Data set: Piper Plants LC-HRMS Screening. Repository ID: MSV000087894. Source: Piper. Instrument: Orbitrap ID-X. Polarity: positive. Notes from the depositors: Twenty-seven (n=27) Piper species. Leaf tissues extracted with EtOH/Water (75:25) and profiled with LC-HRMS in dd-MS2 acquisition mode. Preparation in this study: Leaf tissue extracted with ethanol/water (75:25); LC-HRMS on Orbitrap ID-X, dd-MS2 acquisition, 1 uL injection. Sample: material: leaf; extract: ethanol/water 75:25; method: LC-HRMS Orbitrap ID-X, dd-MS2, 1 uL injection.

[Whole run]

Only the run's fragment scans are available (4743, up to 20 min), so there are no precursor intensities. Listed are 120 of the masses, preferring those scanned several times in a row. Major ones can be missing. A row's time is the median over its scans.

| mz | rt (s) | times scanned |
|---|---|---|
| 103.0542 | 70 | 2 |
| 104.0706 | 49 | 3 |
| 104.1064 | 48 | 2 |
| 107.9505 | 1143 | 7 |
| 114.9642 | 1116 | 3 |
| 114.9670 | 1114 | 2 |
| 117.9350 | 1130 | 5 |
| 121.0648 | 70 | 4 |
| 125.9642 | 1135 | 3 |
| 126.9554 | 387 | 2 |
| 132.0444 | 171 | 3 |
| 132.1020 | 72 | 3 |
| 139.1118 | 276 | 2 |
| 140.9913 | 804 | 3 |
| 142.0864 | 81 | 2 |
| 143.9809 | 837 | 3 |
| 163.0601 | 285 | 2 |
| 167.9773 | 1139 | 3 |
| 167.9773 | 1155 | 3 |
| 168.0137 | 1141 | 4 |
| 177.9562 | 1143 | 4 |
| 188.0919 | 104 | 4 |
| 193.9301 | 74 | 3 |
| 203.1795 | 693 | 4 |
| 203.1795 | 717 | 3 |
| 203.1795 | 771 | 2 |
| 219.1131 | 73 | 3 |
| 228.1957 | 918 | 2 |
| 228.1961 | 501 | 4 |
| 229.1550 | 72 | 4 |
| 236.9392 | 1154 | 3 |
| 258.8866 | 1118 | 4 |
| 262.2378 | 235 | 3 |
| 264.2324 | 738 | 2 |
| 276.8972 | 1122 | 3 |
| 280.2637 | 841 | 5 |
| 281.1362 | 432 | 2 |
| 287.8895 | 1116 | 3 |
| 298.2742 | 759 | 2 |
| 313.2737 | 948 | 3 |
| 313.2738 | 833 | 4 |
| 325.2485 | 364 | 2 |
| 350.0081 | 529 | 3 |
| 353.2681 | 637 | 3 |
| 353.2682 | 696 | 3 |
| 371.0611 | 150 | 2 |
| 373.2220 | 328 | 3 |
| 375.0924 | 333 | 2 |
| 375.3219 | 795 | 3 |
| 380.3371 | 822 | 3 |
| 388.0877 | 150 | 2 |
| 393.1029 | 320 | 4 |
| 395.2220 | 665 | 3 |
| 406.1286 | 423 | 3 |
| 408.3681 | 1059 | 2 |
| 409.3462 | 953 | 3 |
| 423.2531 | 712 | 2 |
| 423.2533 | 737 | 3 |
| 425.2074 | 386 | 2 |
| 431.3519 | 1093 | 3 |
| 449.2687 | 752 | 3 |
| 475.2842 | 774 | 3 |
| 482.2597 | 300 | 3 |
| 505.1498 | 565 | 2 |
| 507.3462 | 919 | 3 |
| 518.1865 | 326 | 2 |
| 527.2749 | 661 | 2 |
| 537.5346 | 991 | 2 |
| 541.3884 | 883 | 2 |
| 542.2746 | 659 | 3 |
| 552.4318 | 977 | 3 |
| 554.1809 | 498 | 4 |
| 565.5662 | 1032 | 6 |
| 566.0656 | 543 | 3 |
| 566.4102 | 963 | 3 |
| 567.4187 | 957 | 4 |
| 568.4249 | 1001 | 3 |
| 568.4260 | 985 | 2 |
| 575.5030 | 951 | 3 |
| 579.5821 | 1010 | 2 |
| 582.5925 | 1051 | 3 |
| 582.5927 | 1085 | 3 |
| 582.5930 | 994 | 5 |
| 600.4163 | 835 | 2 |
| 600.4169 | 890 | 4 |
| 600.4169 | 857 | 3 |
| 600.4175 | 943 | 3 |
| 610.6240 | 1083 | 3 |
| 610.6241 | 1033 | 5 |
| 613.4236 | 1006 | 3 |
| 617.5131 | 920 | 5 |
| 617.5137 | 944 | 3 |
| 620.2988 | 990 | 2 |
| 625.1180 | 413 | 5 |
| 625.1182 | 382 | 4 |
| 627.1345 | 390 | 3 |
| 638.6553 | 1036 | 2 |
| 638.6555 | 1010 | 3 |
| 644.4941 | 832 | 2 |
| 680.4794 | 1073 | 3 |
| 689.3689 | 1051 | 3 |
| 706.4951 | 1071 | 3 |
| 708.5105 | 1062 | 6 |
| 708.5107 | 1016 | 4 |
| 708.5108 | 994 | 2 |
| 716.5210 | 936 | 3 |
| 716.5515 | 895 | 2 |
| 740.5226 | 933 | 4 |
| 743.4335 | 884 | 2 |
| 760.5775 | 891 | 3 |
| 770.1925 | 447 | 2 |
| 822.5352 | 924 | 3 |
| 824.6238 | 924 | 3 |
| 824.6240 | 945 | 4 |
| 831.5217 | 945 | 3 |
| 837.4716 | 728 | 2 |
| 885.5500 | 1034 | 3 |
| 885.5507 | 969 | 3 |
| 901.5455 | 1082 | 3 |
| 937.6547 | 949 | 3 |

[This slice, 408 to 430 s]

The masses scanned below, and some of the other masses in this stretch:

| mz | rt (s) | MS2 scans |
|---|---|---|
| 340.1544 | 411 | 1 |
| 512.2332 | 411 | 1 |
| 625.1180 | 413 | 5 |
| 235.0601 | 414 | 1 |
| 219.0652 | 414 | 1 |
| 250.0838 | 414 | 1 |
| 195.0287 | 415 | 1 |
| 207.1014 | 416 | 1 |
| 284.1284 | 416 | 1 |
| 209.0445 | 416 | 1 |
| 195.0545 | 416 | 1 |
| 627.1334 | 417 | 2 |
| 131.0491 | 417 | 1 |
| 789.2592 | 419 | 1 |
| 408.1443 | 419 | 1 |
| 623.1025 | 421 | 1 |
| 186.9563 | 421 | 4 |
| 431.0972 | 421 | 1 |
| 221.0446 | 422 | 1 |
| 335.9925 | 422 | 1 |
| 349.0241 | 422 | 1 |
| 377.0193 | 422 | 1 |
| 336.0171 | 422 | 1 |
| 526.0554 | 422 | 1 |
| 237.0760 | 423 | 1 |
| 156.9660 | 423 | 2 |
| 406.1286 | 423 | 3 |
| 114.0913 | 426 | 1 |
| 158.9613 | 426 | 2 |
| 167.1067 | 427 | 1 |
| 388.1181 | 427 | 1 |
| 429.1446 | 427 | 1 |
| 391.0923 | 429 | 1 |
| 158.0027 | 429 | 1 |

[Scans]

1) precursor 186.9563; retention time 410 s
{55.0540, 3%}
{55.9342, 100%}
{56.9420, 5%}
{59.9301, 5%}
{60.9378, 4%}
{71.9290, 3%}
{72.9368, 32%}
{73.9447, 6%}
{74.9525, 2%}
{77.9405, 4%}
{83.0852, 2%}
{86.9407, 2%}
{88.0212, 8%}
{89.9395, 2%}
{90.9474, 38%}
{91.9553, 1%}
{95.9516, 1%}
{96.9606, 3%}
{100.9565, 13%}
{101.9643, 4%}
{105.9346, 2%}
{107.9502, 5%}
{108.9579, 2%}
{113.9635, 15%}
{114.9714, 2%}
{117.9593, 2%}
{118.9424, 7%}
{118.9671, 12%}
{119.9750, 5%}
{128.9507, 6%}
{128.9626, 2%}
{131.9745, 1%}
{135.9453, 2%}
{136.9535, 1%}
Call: Reads as inorganic or metal-containing ion.

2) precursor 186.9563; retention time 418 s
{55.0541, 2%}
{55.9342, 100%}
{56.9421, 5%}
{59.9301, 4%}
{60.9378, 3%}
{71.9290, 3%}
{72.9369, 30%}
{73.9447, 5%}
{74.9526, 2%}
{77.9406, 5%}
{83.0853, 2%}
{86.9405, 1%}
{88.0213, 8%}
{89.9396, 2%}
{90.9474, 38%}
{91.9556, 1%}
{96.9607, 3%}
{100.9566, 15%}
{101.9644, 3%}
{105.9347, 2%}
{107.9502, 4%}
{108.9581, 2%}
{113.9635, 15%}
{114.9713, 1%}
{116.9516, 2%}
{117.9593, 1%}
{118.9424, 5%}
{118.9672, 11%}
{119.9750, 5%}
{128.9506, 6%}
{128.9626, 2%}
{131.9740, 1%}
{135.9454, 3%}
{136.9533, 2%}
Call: Reads as inorganic or metal-containing ion.

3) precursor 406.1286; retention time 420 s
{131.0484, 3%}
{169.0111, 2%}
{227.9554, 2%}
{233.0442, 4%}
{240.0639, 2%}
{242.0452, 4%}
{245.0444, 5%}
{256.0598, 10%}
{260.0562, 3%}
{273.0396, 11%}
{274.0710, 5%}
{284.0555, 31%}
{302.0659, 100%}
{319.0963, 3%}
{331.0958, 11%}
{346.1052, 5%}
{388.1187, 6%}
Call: Composition C23H20NO6+; not identified further.
Annotated peaks:
  245.0444: C13H9O5+ loss of C10H11NO
  256.0598: C14H10NO4+ loss of C9H10O2
  273.0396: C14H9O6+ loss of C9H11N
  274.0710: C14H12NO5+ loss of C9H8O
  284.0555: C15H10NO5+ loss of C8H10O
  302.0659: C15H12NO6+ loss of C8H8
  331.0958: C21H15O4+ loss of C2H5NO2
  388.1187: C23H18NO5+ loss of H2O

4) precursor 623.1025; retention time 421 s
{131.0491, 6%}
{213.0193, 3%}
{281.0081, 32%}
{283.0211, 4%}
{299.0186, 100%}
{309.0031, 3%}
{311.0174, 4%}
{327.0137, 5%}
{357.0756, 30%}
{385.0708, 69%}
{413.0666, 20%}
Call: Best ion formula, uncertain: C30H23O15+.
Annotated peaks:
  131.0491: C9H7O+
  357.0756: C22H13O5+
  385.0708: C23H13O6+

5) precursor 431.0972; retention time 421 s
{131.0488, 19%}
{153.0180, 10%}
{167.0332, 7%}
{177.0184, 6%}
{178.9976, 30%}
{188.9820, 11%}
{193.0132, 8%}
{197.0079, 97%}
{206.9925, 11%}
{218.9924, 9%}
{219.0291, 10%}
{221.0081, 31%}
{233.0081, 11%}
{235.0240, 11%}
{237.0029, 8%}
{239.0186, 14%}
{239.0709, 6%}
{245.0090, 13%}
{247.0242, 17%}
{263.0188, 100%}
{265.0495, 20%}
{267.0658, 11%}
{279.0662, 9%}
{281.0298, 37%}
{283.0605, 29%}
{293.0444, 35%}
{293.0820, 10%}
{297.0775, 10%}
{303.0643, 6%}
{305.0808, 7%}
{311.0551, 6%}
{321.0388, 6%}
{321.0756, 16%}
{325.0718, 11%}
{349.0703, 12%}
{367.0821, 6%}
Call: Composition C21H19O10+; not identified further.
Annotated peaks:
  131.0488: C9H7O+
  153.0180: C7H5O4+
  167.0332: C8H7O4+
  177.0184: C9H5O4+
  193.0132: C9H5O5+
  197.0079: C8H5O6+
  219.0291: C11H7O5+
  235.0240: C11H7O6+ loss of C10H12O4
  239.0186: C10H7O7+ loss of C11H12O3
  247.0242: C12H7O6+ loss of C9H12O4
  263.0188: C12H7O7+ loss of C9H12O3
  265.0495: C16H9O4+ loss of C5H10O6
  267.0658: C16H11O4+ loss of C5H8O6
  281.0298: C12H9O8+ loss of C9H10O2
  283.0605: C16H11O5+ loss of C5H8O5
  293.0444: C17H9O5+ loss of C4H10O5
  303.0643: C19H11O4+
  305.0808: C19H13O4+ loss of C2H6O6
  311.0551: C17H11O6+ loss of C4H8O4
  321.0756: C19H13O5+ loss of C2H6O5
  349.0703: C20H13O6+
  367.0821: C20H15O7+ loss of CH2O2 + H2O

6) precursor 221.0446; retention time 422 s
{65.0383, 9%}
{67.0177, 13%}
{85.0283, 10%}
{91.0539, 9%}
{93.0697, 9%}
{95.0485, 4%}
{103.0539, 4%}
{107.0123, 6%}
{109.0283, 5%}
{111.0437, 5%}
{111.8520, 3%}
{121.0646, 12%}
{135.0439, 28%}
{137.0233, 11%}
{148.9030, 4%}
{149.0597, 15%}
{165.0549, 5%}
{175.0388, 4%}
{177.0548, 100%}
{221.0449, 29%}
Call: Composition C11H9O5+; not identified further.
Annotated peaks:
  65.0383: C5H5+ loss of C6H4O5
  67.0177: C4H3O+ loss of C7H6O4
  85.0283: C4H5O2+ loss of C7H4O3
  91.0539: C7H7+ loss of C4H2O5
  103.0539: C8H7+ loss of C3H2O5
  109.0283: C6H5O2+ loss of C5H4O3
  121.0646: C8H9O+ loss of C3O4
  135.0439: C8H7O2+ loss of C3H2O3
  137.0233: C7H5O3+ loss of C4H4O2
  149.0597: C9H9O2+ loss of C2O3
  165.0549: C9H9O3+ loss of C2O2
  177.0548: C10H9O3+ loss of CO2
  221.0449: C11H9O5+ (precursor)

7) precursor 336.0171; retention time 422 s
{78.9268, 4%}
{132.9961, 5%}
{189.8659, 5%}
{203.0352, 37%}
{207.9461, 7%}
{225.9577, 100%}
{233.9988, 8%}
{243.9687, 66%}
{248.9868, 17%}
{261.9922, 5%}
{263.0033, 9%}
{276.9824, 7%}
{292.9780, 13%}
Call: Reads as inorganic or metal-containing ion.

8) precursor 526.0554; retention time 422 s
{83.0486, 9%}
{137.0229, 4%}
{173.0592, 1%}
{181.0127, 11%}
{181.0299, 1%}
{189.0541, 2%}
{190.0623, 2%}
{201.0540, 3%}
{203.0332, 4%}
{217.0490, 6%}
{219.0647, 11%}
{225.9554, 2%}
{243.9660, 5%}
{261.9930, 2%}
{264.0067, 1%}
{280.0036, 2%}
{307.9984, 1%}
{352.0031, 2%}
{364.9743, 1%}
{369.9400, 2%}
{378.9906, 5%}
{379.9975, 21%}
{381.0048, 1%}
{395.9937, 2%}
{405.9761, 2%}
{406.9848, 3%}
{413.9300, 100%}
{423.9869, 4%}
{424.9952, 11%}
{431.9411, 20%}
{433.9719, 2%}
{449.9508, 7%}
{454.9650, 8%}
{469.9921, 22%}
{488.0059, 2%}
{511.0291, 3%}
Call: Losses from the precursor: C4H8 to 469.9921, C6H10O4 to 379.9975. No formula scored well. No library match.

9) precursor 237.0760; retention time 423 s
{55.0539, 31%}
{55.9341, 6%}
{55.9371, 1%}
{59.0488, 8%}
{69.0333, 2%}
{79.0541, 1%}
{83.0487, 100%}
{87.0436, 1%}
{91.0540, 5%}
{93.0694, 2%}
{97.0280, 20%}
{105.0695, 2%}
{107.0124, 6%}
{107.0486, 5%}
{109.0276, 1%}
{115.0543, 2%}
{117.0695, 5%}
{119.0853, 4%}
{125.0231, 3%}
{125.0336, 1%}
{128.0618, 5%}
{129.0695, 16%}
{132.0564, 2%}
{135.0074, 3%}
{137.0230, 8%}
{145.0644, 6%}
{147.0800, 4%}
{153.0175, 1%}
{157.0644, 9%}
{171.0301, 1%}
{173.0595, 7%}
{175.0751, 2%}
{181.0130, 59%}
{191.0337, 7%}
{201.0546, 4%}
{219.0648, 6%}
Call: C12H13O5+; most likely C12H12O5 as [M+H]+. No structure assigned.
Candidates for C12H12O5 [M+H]+, with the chance of each:
  cyclolanceaefolic acid, CC1(C)CC(=O)c2cc(C(=O)O)cc(O)c2O1: 6%
  lanceaefolic acid, CC(C)=CC(=O)c1cc(C(=O)O)cc(O)c1O: 5%
  none of these: 89%
Annotated peaks:
  55.0539: C4H7+ loss of C8H6O5
  59.0488: C3H7O+ loss of C9H6O4
  83.0487: C5H7O+ loss of C7H6O4
  91.0540: C7H7+ loss of C5H6O5
  97.0280: C5H5O2+ loss of C7H8O3
  107.0486: C7H7O+ loss of C5H6O4
  117.0695: C9H9+ loss of C3H4O5
  119.0853: C9H11+ loss of C3H2O5
  129.0695: C10H9+ loss of C2H4O5
  137.0230: C7H5O3+ loss of C5H8O2
  145.0644: C10H9O+ loss of C2H4O4
  147.0800: C10H11O+ loss of C2H2O4
  157.0644: C11H9O+ loss of CH4O4
  173.0595: C11H9O2+ loss of CH2O2 + H2O
  181.0130: C8H5O5+ loss of C4H8
  191.0337: C10H7O4+ loss of C2H6O
  201.0546: C12H9O3+ loss of 2 H2O
  219.0648: C12H11O4+ loss of H2O

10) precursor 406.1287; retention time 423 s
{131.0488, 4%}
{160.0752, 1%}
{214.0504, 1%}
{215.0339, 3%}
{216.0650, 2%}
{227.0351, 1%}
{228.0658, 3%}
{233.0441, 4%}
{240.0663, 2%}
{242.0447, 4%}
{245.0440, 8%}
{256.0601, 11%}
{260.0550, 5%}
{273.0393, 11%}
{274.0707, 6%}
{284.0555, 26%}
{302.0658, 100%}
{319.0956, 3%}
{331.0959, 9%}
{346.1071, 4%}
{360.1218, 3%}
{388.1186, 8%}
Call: Composition C23H20NO6+; not identified further.
Annotated peaks:
  131.0488: C9H7O+
  245.0440: C13H9O5+ loss of C10H11NO
  256.0601: C14H10NO4+ loss of C9H10O2
  260.0550: C13H10NO5+ loss of C10H10O
  273.0393: C14H9O6+ loss of C9H11N
  274.0707: C14H12NO5+ loss of C9H8O
  284.0555: C15H10NO5+ loss of C8H10O
  302.0658: C15H12NO6+ loss of C8H8
  331.0959: C21H15O4+ loss of C2H5NO2
  346.1071: C21H16NO4+ loss of C2H4O2
  388.1186: C23H18NO5+ loss of H2O

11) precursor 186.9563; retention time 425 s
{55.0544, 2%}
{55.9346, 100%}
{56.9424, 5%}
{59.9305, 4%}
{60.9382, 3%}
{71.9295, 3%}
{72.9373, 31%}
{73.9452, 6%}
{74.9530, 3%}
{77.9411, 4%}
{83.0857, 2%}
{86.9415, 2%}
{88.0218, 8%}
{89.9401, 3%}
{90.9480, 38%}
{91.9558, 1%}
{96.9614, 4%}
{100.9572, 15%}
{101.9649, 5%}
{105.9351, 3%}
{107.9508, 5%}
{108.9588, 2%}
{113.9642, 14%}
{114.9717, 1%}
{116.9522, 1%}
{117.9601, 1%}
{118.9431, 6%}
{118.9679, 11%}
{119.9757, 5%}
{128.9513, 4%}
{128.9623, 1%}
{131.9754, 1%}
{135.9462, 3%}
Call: Reads as inorganic or metal-containing ion.

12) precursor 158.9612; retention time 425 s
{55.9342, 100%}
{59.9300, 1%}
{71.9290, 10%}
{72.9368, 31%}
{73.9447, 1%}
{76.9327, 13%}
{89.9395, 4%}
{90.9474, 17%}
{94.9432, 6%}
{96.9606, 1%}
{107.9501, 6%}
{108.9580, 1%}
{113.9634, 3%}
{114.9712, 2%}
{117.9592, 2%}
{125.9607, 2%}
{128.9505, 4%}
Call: Reads as inorganic or metal-containing ion.

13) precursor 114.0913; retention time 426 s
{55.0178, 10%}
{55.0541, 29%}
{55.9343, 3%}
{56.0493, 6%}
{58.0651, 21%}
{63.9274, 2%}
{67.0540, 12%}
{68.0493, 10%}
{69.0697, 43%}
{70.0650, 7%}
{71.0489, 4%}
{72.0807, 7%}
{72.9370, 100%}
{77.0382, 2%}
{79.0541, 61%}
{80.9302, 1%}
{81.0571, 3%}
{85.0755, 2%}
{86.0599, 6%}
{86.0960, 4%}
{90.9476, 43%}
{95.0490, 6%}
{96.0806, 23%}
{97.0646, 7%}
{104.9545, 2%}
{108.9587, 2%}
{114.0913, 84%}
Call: C6H12NO+; most likely C6H11NO as [M+H]+. No structure assigned.
Candidates, with the chance of each:
  Caprolactam, OC1=NCCCCC1 as [M+H]+: 12%
  Aminocaproic acid, NCCCCCC(=O)O as [M+H-H2O]+: 4%
  Leucine, CC(C)CC(N)C(=O)O as [M+H-H2O]+: 4%
  3-iminohexan-2-one, CCCC(=N)C(C)=O as [M+H]+: 3%
  none of these: 77%
Annotated peaks:
  55.0178: C3H3O+ loss of C3H9N
  55.0541: C4H7+ loss of C2H5NO
  56.0493: C3H6N+ loss of C3H6O
  58.0651: C3H8N+ loss of C3H4O
  67.0540: C5H7+ loss of CH5NO
  68.0493: C4H6N+ loss of C2H6O
  69.0697: C5H9+ loss of CH3NO
  70.0650: C4H8N+ loss of C2H4O
  71.0489: C4H7O+ loss of C2H5N
  72.0807: C4H10N+ loss of C2H2O
  79.0541: C6H7+ loss of H2O + NH3
  86.0599: C4H8NO+ loss of C2H4
  86.0960: C5H12N+ loss of CO
  96.0806: C6H10N+ loss of H2O
  97.0646: C6H9O+ loss of NH3
  114.0913: C6H12NO+ (precursor)

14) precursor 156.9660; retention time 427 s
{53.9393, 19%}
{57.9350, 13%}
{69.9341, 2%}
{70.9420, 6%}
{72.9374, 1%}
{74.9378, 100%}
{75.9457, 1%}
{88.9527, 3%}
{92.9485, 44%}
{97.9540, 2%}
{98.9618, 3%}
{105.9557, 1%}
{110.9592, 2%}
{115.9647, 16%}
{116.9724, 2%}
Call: Reads as inorganic or metal-containing ion.

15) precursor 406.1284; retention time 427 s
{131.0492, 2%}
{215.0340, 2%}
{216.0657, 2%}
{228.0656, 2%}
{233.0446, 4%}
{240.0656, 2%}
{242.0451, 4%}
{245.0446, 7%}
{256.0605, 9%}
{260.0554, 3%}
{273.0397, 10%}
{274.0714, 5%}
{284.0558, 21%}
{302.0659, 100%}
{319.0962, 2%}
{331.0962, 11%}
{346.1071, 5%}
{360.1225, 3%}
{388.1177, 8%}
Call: Composition C23H20NO6+; not identified further.
Annotated peaks:
  245.0446: C13H9O5+ loss of C10H11NO
  256.0605: C14H10NO4+ loss of C9H10O2
  273.0397: C14H9O6+ loss of C9H11N
  274.0714: C14H12NO5+ loss of C9H8O
  284.0558: C15H10NO5+ loss of C8H10O
  302.0659: C15H12NO6+ loss of C8H8
  331.0962: C21H15O4+ loss of C2H5NO2
  346.1071: C21H16NO4+ loss of C2H4O2
  388.1177: C23H18NO5+ loss of H2O

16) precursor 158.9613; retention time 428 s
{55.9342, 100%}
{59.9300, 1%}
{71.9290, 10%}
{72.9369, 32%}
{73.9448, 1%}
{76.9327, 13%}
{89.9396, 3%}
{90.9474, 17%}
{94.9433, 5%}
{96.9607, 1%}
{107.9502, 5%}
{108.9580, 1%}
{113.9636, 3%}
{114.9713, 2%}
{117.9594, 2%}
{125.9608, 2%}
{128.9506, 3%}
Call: Reads as salt cluster ion.

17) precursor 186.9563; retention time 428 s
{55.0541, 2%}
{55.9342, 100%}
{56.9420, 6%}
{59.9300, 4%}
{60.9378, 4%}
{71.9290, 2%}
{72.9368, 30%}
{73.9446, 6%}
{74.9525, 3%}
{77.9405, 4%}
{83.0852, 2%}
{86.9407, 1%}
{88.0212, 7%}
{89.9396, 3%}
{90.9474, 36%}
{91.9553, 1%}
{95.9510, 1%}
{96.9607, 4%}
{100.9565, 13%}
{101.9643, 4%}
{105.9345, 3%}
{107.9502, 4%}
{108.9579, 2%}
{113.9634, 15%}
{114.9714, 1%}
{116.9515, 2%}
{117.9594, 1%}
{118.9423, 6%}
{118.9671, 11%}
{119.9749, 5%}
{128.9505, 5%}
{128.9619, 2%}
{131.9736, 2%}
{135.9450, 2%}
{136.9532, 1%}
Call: Reads as inorganic or metal-containing ion.

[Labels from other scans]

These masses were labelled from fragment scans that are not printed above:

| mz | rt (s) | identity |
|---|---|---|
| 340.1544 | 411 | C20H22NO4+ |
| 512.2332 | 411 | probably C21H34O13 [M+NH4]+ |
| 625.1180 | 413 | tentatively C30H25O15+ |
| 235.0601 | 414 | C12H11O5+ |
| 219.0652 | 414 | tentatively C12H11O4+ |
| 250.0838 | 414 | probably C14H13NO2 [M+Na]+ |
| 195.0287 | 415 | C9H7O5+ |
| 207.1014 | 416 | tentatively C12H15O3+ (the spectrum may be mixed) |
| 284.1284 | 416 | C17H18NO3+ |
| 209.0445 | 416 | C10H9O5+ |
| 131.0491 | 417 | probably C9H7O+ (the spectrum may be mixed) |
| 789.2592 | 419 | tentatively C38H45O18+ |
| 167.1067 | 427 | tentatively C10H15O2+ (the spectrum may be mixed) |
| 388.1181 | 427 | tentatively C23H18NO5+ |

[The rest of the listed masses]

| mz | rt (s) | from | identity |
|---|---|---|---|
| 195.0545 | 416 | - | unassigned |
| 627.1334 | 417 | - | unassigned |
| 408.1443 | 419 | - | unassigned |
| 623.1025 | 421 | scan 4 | tentatively C30H23O15+ |
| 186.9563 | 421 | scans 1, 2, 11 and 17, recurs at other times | probably an inorganic or metal-containing ion (perhaps background, or a peak's tail) |
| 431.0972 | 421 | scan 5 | C21H19O10+ |
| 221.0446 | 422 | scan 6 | C11H9O5+ |
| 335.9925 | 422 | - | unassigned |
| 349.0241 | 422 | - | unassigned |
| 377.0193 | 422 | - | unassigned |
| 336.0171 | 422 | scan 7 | probably an inorganic or metal-containing ion |
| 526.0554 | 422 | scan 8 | unassigned |
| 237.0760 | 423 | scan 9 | probably C12H12O5 [M+H]+ |
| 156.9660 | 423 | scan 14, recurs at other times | probably an inorganic or metal-containing ion (perhaps background, or a peak's tail) |
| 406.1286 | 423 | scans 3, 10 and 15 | C23H20NO6+ |
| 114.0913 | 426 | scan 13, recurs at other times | probably C6H11NO [M+H]+ (perhaps background, or a peak's tail) |
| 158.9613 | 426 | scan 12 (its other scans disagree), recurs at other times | probably an inorganic or metal-containing ion (perhaps background, or a peak's tail) |
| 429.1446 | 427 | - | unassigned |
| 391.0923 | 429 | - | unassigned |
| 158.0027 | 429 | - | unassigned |